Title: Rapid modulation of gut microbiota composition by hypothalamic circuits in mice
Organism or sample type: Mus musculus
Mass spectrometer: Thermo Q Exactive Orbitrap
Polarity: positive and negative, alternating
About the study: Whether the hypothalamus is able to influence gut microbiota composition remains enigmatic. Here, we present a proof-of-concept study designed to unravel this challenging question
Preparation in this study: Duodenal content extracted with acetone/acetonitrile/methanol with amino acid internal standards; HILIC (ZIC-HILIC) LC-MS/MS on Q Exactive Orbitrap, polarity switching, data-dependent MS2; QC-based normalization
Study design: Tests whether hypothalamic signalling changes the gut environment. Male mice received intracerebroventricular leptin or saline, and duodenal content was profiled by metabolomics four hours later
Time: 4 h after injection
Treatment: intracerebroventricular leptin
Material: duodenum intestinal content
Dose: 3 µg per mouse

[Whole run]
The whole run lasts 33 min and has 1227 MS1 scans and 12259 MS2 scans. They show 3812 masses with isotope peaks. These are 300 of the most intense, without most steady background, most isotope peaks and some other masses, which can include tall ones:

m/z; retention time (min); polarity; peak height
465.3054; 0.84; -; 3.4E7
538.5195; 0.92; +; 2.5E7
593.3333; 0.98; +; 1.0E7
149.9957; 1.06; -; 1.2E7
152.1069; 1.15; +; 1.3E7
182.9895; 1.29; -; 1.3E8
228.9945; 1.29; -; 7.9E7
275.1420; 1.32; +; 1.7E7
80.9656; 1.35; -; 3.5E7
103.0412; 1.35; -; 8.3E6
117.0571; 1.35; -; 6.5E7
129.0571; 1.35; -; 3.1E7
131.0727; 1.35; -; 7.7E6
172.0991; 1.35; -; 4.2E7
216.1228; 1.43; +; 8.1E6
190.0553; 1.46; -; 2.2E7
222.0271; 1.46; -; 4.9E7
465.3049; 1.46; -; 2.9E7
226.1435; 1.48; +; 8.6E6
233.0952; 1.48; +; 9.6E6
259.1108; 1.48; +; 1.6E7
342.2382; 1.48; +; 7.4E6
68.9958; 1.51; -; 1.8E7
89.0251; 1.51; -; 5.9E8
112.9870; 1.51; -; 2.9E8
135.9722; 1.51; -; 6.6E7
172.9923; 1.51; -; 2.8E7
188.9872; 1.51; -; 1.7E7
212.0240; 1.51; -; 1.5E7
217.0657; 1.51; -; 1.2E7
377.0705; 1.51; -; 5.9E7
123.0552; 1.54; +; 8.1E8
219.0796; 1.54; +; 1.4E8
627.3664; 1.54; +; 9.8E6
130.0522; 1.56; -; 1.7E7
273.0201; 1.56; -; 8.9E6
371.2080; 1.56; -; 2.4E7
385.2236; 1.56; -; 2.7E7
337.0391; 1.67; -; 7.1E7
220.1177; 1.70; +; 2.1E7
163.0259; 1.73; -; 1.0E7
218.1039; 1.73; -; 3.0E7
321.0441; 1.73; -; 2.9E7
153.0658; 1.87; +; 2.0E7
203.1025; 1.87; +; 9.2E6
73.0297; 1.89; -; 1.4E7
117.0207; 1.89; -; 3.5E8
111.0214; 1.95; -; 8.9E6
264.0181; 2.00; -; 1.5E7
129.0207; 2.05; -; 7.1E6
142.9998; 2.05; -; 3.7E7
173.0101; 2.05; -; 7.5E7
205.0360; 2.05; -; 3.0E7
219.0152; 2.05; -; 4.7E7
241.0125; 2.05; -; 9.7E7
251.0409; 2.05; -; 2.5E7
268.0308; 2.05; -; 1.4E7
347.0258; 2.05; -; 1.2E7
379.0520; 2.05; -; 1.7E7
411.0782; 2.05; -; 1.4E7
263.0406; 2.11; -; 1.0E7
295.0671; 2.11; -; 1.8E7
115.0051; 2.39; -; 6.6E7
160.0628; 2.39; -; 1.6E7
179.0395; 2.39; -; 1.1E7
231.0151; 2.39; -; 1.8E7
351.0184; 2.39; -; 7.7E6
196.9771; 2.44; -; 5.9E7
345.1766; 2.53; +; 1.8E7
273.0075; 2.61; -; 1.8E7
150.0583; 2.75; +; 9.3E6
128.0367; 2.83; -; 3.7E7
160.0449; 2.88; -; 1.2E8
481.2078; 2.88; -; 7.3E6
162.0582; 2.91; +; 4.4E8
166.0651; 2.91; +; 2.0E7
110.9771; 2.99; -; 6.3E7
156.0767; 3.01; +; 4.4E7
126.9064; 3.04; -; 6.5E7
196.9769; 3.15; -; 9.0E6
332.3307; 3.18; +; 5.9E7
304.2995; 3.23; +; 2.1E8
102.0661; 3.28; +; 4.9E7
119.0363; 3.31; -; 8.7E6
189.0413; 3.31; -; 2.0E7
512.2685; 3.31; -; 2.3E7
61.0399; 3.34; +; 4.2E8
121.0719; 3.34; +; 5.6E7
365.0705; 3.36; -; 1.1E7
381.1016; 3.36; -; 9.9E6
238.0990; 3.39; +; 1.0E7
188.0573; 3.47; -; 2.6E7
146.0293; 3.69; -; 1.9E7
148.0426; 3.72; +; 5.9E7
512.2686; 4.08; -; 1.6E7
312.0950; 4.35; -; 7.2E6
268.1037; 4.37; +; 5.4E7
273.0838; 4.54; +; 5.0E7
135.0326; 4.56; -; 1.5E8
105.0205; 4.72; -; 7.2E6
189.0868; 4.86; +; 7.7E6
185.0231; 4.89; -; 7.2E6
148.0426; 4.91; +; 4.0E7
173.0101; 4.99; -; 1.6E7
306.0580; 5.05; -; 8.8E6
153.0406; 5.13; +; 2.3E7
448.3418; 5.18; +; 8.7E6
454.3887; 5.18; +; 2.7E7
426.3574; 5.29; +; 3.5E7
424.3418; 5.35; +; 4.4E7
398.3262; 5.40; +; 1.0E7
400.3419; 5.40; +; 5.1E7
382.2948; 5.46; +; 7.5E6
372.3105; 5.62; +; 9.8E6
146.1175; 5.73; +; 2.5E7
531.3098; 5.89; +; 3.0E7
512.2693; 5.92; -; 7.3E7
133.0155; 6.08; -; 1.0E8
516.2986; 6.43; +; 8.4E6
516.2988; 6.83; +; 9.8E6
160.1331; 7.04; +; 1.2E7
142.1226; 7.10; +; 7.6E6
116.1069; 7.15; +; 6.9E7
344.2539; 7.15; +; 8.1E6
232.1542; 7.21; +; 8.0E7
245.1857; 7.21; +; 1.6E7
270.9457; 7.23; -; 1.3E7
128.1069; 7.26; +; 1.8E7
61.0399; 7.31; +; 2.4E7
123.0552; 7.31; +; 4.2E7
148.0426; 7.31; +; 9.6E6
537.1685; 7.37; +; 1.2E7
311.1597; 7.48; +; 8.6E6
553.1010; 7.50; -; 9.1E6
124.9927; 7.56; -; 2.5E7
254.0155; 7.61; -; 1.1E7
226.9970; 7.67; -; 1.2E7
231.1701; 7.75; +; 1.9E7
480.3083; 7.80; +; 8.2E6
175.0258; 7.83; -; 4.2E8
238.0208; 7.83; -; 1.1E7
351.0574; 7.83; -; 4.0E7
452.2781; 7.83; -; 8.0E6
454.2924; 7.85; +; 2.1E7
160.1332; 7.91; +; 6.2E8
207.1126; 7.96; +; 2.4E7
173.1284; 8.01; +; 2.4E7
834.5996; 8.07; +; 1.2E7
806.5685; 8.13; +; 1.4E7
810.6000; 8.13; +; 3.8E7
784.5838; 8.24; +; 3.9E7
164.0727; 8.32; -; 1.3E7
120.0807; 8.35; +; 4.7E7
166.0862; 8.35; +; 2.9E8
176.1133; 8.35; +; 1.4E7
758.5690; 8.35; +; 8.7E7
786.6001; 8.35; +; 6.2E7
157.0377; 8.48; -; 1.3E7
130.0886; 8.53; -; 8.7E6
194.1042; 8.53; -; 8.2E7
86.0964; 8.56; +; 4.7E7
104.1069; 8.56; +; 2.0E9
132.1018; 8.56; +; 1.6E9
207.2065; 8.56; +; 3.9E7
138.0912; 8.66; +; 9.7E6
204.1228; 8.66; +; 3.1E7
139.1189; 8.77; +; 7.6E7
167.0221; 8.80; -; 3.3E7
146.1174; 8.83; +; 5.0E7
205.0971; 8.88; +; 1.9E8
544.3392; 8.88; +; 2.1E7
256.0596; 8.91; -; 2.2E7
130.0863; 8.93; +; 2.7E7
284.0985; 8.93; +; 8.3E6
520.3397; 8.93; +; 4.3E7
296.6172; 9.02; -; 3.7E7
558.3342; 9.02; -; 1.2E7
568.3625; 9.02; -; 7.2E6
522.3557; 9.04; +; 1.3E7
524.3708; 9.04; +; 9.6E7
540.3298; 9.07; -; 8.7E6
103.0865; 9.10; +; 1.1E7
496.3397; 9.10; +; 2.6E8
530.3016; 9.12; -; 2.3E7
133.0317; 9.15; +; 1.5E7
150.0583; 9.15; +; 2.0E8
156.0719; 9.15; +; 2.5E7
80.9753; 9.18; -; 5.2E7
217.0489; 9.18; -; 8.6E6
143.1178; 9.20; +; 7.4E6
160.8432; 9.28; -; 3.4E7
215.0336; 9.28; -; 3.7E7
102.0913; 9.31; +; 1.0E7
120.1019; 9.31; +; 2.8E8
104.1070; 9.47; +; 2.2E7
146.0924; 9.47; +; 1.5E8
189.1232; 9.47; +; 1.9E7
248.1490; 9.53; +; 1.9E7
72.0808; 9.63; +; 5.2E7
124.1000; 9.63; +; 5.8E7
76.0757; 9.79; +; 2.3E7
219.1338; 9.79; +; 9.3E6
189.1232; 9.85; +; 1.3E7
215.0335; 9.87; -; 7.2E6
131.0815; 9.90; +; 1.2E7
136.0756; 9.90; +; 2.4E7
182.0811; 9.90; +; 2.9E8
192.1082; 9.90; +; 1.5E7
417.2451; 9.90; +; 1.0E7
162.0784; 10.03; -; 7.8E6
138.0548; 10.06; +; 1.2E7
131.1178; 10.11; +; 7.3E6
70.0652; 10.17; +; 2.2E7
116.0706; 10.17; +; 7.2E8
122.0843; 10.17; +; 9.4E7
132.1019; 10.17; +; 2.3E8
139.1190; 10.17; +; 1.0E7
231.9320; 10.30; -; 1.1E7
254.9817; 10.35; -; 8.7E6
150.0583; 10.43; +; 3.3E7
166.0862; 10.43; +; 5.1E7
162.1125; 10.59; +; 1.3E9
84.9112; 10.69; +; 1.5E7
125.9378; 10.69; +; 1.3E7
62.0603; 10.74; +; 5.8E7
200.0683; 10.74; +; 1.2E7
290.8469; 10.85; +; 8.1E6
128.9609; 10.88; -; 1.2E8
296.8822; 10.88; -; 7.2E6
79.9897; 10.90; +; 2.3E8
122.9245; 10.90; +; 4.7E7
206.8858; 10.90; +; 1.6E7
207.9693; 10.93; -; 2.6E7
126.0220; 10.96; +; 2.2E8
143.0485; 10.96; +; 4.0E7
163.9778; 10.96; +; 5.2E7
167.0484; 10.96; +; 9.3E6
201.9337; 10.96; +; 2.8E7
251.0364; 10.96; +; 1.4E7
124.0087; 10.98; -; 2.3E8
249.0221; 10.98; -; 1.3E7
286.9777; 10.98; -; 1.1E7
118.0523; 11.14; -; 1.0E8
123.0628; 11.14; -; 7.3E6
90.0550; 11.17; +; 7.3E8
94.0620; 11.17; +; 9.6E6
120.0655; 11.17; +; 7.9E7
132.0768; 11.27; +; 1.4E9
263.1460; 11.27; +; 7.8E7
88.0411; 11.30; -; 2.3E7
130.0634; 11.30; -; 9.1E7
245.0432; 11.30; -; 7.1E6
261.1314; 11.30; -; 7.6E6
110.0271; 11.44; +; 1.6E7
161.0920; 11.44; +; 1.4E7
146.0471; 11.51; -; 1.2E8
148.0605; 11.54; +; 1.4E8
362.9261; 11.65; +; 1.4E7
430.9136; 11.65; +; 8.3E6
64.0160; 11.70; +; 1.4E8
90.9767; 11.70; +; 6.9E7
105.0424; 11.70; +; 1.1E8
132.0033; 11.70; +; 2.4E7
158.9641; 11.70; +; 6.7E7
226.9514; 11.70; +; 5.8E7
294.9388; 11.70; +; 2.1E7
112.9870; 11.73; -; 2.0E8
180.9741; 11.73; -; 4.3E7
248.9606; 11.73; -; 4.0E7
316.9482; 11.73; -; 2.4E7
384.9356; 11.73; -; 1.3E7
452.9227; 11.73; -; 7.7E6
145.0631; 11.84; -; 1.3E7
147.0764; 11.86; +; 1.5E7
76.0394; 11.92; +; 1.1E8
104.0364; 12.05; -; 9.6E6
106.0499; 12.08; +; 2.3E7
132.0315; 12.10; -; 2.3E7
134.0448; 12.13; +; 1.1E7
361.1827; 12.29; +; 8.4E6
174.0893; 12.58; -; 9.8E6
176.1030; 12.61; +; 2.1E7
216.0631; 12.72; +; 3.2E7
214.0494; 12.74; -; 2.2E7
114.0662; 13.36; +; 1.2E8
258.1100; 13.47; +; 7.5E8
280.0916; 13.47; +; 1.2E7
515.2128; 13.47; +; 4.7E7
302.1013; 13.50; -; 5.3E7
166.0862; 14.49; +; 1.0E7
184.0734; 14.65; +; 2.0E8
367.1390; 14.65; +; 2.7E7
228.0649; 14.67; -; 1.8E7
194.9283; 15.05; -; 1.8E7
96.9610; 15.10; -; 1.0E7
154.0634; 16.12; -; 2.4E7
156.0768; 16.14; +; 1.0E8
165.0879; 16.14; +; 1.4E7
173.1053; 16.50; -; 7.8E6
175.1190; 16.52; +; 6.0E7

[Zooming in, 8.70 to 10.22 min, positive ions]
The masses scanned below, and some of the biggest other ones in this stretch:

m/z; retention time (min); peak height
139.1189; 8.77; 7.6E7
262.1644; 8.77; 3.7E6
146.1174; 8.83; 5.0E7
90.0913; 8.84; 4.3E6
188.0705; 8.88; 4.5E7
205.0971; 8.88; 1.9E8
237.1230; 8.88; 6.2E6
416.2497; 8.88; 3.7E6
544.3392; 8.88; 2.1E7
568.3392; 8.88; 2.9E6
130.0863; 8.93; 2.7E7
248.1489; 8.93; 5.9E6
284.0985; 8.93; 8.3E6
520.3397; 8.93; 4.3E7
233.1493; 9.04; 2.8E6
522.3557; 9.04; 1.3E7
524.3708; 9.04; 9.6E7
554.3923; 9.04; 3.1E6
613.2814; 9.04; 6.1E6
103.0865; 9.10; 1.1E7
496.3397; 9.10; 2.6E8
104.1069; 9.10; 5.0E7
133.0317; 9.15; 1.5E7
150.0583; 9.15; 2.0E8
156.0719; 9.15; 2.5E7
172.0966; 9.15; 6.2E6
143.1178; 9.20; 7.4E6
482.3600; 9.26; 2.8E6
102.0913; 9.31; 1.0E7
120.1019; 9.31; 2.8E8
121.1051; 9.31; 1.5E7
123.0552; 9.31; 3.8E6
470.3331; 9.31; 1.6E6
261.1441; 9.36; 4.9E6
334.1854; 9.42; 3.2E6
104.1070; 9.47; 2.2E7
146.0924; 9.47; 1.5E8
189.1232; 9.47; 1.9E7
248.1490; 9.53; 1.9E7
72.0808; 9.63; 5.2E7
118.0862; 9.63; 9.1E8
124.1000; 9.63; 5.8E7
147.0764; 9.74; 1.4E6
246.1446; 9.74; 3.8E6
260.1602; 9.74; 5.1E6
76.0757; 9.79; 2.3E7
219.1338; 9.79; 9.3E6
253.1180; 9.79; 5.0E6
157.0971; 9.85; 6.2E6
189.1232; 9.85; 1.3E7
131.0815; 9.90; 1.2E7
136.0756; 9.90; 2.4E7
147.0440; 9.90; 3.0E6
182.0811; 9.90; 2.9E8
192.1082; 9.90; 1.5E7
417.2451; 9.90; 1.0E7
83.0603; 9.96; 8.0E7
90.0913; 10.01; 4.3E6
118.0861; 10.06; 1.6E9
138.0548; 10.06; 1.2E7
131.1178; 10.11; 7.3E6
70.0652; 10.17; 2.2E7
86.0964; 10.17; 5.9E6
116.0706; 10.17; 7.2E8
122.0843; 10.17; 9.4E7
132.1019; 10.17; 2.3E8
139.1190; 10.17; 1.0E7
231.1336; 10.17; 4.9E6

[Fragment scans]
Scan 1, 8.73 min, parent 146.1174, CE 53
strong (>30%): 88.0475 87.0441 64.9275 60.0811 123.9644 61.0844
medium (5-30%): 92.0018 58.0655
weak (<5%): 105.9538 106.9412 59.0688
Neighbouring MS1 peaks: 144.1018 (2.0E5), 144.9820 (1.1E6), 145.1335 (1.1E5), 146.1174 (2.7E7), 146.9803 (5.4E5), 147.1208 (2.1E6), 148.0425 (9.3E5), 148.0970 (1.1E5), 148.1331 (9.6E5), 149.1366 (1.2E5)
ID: Ion formula C7H16NO2+; adduct and structure open. Some main peaks are unassigned, so the spectrum may be mixed.

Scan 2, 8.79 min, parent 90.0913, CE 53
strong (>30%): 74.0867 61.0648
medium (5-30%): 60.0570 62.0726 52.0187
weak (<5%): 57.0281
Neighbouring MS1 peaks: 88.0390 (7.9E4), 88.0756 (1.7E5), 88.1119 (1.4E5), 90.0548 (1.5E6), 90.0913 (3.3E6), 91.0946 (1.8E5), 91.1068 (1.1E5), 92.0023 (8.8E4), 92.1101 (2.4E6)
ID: Ion formula C4H12NO+; adduct and structure open. A better scan would help confirm this. Some main peaks are unassigned, so the spectrum may be mixed.

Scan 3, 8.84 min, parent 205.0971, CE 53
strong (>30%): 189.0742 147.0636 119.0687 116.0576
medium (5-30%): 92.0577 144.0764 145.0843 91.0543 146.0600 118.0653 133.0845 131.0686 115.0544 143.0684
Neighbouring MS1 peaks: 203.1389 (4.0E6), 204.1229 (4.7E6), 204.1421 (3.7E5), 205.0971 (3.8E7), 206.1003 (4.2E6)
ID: Ion formula C11H13N2O2+; adduct and structure open. Some main peaks are unassigned, so the spectrum may be mixed.

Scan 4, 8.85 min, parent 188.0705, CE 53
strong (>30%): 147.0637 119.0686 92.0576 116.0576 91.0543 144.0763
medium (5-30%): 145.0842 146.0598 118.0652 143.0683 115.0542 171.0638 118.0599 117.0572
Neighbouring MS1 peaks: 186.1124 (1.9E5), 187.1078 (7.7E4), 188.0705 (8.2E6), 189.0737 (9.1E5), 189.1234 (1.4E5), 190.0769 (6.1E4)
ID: Ion formula C11H10NO2+; adduct and structure open. Some main peaks are unassigned, so the spectrum may be mixed.

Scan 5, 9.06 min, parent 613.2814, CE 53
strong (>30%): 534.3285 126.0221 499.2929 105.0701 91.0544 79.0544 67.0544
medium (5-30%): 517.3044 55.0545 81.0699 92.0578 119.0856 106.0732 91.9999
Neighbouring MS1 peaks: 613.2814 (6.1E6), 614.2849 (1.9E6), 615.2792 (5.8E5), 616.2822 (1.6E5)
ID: Small ions: 119.0856 C9H11+, 105.0701 C8H9+, 91.0544 C7H7+, 81.0699 C6H9+, 79.0544 C6H7+, 67.0544 C5H7+, 55.0545 C4H7+. Often a marker: 91.0544 (benzyl or tropylium); isomers are possible. Formula candidates: C26H49N2O10S2+, score 0.15.

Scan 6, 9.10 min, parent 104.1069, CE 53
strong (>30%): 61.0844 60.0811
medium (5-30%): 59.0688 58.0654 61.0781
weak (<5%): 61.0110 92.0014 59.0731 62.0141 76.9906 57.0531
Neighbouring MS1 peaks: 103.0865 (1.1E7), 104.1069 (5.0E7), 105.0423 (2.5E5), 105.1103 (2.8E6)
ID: C5H14NO, seen as [M]+; assigned to Choline, C[N+](C)(C)CCO. Some main peaks are unassigned, so the spectrum may be mixed.

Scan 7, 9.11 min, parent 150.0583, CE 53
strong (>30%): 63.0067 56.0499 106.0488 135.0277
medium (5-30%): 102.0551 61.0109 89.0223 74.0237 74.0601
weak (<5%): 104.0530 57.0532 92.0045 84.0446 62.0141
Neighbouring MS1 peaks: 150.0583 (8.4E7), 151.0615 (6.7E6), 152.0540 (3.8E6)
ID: Ion formula C5H12NO2S+; adduct and structure open. Some main peaks are unassigned, so the spectrum may be mixed.

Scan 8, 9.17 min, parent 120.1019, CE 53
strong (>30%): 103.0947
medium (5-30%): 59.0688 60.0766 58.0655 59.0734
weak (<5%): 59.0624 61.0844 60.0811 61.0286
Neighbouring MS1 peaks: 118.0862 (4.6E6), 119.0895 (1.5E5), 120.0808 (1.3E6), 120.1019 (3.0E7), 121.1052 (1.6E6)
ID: Ion formula probably C5H14NO2+. Some main peaks are unassigned, so the spectrum may be mixed.

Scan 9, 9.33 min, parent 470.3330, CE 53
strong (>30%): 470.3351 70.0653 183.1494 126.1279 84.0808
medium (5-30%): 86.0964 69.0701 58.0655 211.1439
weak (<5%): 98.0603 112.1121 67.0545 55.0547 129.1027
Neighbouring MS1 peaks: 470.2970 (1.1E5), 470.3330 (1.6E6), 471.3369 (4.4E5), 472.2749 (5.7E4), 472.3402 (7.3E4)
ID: Small ions: 126.1279 C8H16N+, 98.0603 C5H8NO+, 86.0964 C5H12N+, 84.0808 C5H10N+, 70.0653 C4H8N+, 69.0701 C5H9+, 58.0655 C3H8N+. Often a marker: 86.0964 (leucine or isoleucine immonium), 84.0808 (lysine or pipecolate immonium), 70.0653 (proline immonium); isomers are possible.

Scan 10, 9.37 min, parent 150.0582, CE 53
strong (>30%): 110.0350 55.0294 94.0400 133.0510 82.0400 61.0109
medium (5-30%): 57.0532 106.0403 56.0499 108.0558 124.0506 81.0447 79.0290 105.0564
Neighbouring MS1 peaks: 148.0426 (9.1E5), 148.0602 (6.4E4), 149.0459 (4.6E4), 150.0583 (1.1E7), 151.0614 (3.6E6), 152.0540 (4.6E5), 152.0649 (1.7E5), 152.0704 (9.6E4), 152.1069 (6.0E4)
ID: Small ions: 56.0499 C3H6N+.

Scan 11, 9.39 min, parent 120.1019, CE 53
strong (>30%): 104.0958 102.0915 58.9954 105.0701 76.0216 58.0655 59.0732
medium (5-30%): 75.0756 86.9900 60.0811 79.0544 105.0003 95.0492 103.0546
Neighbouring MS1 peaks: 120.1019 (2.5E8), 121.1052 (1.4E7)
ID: Ion formula C5H14NO2+; adduct and structure open. Some main peaks are unassigned, so the spectrum may be mixed.

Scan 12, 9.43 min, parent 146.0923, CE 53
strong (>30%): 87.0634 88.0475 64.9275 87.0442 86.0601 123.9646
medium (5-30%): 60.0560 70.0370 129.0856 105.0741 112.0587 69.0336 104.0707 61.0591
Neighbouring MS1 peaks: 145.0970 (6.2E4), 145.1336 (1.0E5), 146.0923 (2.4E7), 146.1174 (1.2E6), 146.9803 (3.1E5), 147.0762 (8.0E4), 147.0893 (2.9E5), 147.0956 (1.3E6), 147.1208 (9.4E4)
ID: C5H12N3O2+; most likely C5H11N3O2 as [M+H]+. No structure assigned. Some main peaks are unassigned, so the spectrum may be mixed.

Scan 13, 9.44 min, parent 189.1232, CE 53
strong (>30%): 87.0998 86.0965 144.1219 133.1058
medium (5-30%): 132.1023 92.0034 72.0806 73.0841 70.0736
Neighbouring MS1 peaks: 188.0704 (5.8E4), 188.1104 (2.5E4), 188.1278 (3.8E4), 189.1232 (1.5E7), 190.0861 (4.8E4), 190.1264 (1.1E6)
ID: C8H17N2O3+; most likely C8H16N2O3 as [M+H]+. No structure assigned. Some main peaks are unassigned, so the spectrum may be mixed.

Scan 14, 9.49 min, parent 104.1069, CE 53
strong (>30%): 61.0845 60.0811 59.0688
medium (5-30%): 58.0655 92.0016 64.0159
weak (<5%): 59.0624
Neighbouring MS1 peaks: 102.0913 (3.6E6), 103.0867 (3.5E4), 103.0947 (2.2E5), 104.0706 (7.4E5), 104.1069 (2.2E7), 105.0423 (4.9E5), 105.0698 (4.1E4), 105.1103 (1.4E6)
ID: C5H14NO, seen as [M]+; assigned to Choline, C[N+](C)(C)CCO. Some main peaks are unassigned, so the spectrum may be mixed.

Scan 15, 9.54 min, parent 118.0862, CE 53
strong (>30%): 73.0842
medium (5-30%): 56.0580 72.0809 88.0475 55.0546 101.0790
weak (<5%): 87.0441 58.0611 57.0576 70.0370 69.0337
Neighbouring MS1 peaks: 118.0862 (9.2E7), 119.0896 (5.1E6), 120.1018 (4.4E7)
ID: Ion formula C5H12NO2+; adduct and structure open. Some main peaks are unassigned, so the spectrum may be mixed.

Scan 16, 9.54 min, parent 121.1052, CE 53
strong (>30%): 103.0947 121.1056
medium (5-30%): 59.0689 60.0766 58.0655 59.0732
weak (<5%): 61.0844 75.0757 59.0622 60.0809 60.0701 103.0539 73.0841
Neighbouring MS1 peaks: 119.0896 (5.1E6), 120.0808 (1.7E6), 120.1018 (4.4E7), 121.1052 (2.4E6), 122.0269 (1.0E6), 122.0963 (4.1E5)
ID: Ion formula C5H14NO2+; adduct and structure open. The selected precursor is its M+1 isotope peak.

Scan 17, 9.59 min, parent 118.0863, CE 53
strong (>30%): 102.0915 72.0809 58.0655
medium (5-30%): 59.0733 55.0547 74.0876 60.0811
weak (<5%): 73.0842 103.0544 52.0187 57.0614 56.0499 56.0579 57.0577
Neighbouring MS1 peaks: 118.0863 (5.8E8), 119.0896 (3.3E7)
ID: Ion formula C5H12NO2+; adduct and structure open.

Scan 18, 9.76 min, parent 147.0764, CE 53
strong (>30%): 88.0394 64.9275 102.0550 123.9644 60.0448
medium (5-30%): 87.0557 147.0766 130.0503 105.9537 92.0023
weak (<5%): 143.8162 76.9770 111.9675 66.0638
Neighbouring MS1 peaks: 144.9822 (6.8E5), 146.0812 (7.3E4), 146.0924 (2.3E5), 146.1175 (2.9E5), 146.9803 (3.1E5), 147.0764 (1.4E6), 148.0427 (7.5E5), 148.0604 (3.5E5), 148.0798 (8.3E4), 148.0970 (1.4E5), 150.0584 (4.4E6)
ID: [M+H]+ of C5H10N2O3; best candidate, uncertain: Asparagine methyl ester, COC(=O)C(N)CC(N)=O. Estimated probability 0.61. Class: Carboxylic acids and derivatives.
Candidates for C5H10N2O3 [M+H]+, with the chance of each: 61% Asparagine methyl ester, COC(=O)C(N)CC(N)=O; 39% not listed
Peak formulas, by exact mass: 147.0766: C5H11N2O3+ precursor; 130.0503: C5H8NO3+ (NH3 lost); 102.0550: C4H8NO2+ (CH3NO lost); 88.0394: C3H6NO2+ (C2H5NO lost); 87.0557: C3H7N2O+ (C2H4O2 lost); 60.0448: C2H6NO+ (C3H5NO2 lost)

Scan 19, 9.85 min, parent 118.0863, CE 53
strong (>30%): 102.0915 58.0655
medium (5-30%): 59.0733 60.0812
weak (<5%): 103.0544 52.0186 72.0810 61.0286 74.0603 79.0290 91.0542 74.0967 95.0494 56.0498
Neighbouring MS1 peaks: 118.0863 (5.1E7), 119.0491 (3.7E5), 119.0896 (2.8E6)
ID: Ion formula C5H12NO2+; adduct and structure open.

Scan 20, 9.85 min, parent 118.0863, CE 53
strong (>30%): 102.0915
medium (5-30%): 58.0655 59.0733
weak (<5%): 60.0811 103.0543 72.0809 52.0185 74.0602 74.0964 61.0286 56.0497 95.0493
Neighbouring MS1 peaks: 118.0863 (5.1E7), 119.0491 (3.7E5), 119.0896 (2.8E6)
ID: Ion formula C5H12NO2+; adduct and structure open.

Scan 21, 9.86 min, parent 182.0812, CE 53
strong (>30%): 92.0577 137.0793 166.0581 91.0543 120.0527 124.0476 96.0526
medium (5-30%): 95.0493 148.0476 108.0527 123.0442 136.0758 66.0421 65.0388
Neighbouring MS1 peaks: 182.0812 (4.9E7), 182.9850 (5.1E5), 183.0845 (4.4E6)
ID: Ion formula C9H12NO3+; adduct and structure open. Some main peaks are unassigned, so the spectrum may be mixed.

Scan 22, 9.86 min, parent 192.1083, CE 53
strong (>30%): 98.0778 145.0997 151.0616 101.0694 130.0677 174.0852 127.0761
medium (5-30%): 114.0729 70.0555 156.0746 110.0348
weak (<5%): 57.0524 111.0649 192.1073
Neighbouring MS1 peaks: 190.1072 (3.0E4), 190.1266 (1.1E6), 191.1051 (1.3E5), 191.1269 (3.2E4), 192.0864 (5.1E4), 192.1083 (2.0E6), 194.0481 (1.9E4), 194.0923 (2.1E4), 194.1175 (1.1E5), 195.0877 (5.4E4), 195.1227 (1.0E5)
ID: Unknown.

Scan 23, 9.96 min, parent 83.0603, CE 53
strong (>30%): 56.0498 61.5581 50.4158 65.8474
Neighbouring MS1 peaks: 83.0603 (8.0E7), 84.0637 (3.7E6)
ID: Ion formula C4H7N2+; adduct and structure open. A better scan would help confirm this.

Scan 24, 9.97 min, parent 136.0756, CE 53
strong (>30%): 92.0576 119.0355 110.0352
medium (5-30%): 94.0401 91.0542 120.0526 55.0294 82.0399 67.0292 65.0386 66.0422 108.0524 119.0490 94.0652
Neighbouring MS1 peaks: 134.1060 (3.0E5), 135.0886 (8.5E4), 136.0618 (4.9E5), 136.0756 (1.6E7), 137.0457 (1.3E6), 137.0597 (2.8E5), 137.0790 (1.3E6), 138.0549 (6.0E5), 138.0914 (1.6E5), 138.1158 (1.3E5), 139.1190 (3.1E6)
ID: Elutes with scan 21, which has this ion among its fragments, so it may be a piece broken off in the ion source. Without that clue: Ion formula probably C8H10NO+. Some main peaks are unassigned, so the spectrum may be mixed.

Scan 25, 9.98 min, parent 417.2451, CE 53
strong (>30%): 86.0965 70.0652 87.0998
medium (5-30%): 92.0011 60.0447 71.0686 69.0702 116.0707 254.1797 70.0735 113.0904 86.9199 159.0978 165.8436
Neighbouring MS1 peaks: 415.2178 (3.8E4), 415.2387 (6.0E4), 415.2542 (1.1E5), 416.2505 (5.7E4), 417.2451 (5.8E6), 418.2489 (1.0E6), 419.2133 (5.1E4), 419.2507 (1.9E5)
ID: C17H33N6O6+; most likely C17H32N6O6 as [M+H]+. No structure assigned. Estimated probability 0.93. Class: Polypeptides. A better scan would help confirm this.
Peak formulas, by exact mass: 116.0707: C5H10NO2+; 92.0011: C4N2O+•; 86.0965: C5H12N+; 70.0652: C4H8N+; 69.0702: C5H9+; 60.0447: C2H6NO+

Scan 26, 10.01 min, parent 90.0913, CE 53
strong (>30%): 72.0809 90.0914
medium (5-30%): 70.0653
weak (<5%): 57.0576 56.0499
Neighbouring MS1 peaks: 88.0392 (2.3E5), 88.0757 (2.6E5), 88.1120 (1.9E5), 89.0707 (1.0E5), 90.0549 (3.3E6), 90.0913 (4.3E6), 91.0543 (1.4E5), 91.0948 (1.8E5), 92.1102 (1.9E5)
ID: [M+H]+ of C4H11NO, probably Dimethylethanolamine, CN(C)CCO. Estimated probability 0.77. Class: Organonitrogen compounds.
Candidates for C4H11NO [M+H]+, with the chance of each: 77% Dimethylethanolamine, CN(C)CCO; 23% not listed
Peak formulas, by exact mass: 90.0914: C4H12NO+ precursor; 72.0809: C4H10N+ (H2O lost)

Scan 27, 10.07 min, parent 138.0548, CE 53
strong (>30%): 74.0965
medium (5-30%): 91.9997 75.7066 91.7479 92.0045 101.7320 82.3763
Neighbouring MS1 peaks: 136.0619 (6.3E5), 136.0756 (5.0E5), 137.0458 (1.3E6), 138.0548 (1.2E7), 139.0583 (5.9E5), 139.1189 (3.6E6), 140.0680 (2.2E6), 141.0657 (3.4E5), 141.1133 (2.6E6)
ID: Ion formula probably C7H8NO2+. A better scan would help confirm this. Some main peaks are unassigned, so the spectrum may be mixed.

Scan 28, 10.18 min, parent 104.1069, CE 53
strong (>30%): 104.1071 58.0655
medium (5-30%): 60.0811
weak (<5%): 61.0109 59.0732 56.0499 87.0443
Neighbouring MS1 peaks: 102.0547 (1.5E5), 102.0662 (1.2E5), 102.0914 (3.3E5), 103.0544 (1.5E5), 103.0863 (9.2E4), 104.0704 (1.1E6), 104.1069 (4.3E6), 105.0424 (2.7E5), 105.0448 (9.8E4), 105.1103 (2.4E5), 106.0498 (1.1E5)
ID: [M]+ of C5H14NO; a weak lead is Choline, C[N+](C)(C)CCO or something close to it. Estimated probability 0.62.
Candidates for C5H14NO [M]+, with the chance of each: 46% Choline, C[N+](C)(C)CCO; 54% not listed
Peak formulas, by exact mass: 104.1071: C5H14NO+ precursor; 60.0811: C3H10N+ (C2H4O lost); 58.0655: C3H8N+ (C2H6O lost)

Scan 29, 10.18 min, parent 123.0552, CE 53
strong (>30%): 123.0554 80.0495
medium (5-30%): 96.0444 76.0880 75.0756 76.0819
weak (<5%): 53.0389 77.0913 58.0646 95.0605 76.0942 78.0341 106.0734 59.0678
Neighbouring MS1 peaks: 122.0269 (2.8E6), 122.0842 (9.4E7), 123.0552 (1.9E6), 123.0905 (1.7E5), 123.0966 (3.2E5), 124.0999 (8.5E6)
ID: C6H7N2O+; most likely C6H6N2O as [M+H]+. No structure assigned. A better scan would help confirm this. Estimated probability 0.87.
Candidates for C6H6N2O [M+H]+, with the chance of each: 42% Nicotinamide, NC(=O)c1cccnc1; 8% Isonicotinamide, NC(=O)c1ccncc1; 50% not listed
Peak formulas, by exact mass: 123.0554: C6H7N2O+ precursor; 96.0444: C5H6NO+ (HCN lost); 95.0605: C5H7N2+ (CO lost); 80.0495: C5H6N+ (HNCO lost); 78.0341: C5H4N+ (CH3NO lost); 53.0389: C4H5+ (C2H2N2O lost)

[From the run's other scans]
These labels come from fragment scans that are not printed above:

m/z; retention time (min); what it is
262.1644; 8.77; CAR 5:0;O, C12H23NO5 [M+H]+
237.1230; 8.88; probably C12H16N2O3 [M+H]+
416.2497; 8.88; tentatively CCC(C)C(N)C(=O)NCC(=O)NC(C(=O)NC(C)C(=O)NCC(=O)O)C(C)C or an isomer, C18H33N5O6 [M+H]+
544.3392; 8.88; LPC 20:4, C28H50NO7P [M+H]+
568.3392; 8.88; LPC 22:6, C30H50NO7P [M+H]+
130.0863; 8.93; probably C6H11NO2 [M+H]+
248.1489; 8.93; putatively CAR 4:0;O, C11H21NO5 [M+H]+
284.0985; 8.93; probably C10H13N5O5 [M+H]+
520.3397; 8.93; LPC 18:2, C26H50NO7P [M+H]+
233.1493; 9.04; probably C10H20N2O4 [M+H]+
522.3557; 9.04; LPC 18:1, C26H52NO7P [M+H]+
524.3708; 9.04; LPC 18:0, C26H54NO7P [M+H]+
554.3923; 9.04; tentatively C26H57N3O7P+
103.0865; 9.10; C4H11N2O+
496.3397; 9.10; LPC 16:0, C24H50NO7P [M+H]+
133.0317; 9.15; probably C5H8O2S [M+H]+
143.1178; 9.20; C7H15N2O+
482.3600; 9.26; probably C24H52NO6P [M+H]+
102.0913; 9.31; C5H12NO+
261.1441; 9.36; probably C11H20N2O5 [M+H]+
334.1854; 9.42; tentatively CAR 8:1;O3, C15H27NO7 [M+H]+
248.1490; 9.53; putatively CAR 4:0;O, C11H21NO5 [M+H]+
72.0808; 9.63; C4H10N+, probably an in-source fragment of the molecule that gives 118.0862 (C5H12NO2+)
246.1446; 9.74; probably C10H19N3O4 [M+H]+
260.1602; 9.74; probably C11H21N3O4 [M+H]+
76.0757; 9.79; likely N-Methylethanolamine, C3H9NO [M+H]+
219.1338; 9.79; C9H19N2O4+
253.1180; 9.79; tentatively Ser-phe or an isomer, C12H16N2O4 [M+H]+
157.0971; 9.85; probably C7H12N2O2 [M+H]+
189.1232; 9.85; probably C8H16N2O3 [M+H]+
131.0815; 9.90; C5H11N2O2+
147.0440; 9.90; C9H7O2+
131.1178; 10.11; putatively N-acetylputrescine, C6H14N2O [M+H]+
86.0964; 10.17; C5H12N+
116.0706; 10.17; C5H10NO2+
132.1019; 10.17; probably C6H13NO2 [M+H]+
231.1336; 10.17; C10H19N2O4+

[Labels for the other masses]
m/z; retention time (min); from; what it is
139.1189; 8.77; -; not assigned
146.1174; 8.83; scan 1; probably C7H16NO2+ (the spectrum may be mixed)
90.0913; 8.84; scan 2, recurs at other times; probably C4H12NO+ (the spectrum may be mixed) (perhaps background, or a peak's tail)
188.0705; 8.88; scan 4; probably C11H10NO2+ (the spectrum may be mixed)
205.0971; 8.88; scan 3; probably C11H13N2O2+ (the spectrum may be mixed)
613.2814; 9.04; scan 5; not assigned
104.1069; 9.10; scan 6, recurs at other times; likely Choline, C5H14NO [M]+ (the spectrum may be mixed) (perhaps background, or a peak's tail)
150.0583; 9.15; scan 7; probably C5H12NO2S+ (the spectrum may be mixed)
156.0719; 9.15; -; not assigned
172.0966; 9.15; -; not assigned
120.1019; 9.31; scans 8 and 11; tentatively C5H14NO2+ (the spectrum may be mixed)
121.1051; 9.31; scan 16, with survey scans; probably an isotope peak of 120.1019
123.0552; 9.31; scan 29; probably C6H6N2O [M+H]+
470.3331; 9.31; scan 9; not assigned
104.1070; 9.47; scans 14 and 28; likely Choline, C5H14NO [M]+ (the spectrum may be mixed)
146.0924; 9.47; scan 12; probably C5H11N3O2 [M+H]+ (the spectrum may be mixed)
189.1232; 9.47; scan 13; probably C8H16N2O3 [M+H]+ (the spectrum may be mixed)
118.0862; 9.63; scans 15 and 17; probably C5H12NO2+ (the spectrum may be mixed)
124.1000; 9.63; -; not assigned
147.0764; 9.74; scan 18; tentatively Asparagine methyl ester, C5H10N2O3 [M+H]+
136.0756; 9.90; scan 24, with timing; C8H10NO+, probably an in-source fragment of the molecule that gives 182.0811 (C9H12NO3+)
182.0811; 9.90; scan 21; probably C9H12NO3+ (the spectrum may be mixed)
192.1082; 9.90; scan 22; not assigned
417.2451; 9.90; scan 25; probably C17H32N6O6 [M+H]+
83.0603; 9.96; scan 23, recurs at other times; probably C4H7N2+ (perhaps background, or a peak's tail)
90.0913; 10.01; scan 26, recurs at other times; likely Dimethylethanolamine, C4H11NO [M+H]+ (perhaps background, or a peak's tail)
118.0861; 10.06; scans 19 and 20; probably C5H12NO2+
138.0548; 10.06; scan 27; tentatively C7H8NO2+ (the spectrum may be mixed)
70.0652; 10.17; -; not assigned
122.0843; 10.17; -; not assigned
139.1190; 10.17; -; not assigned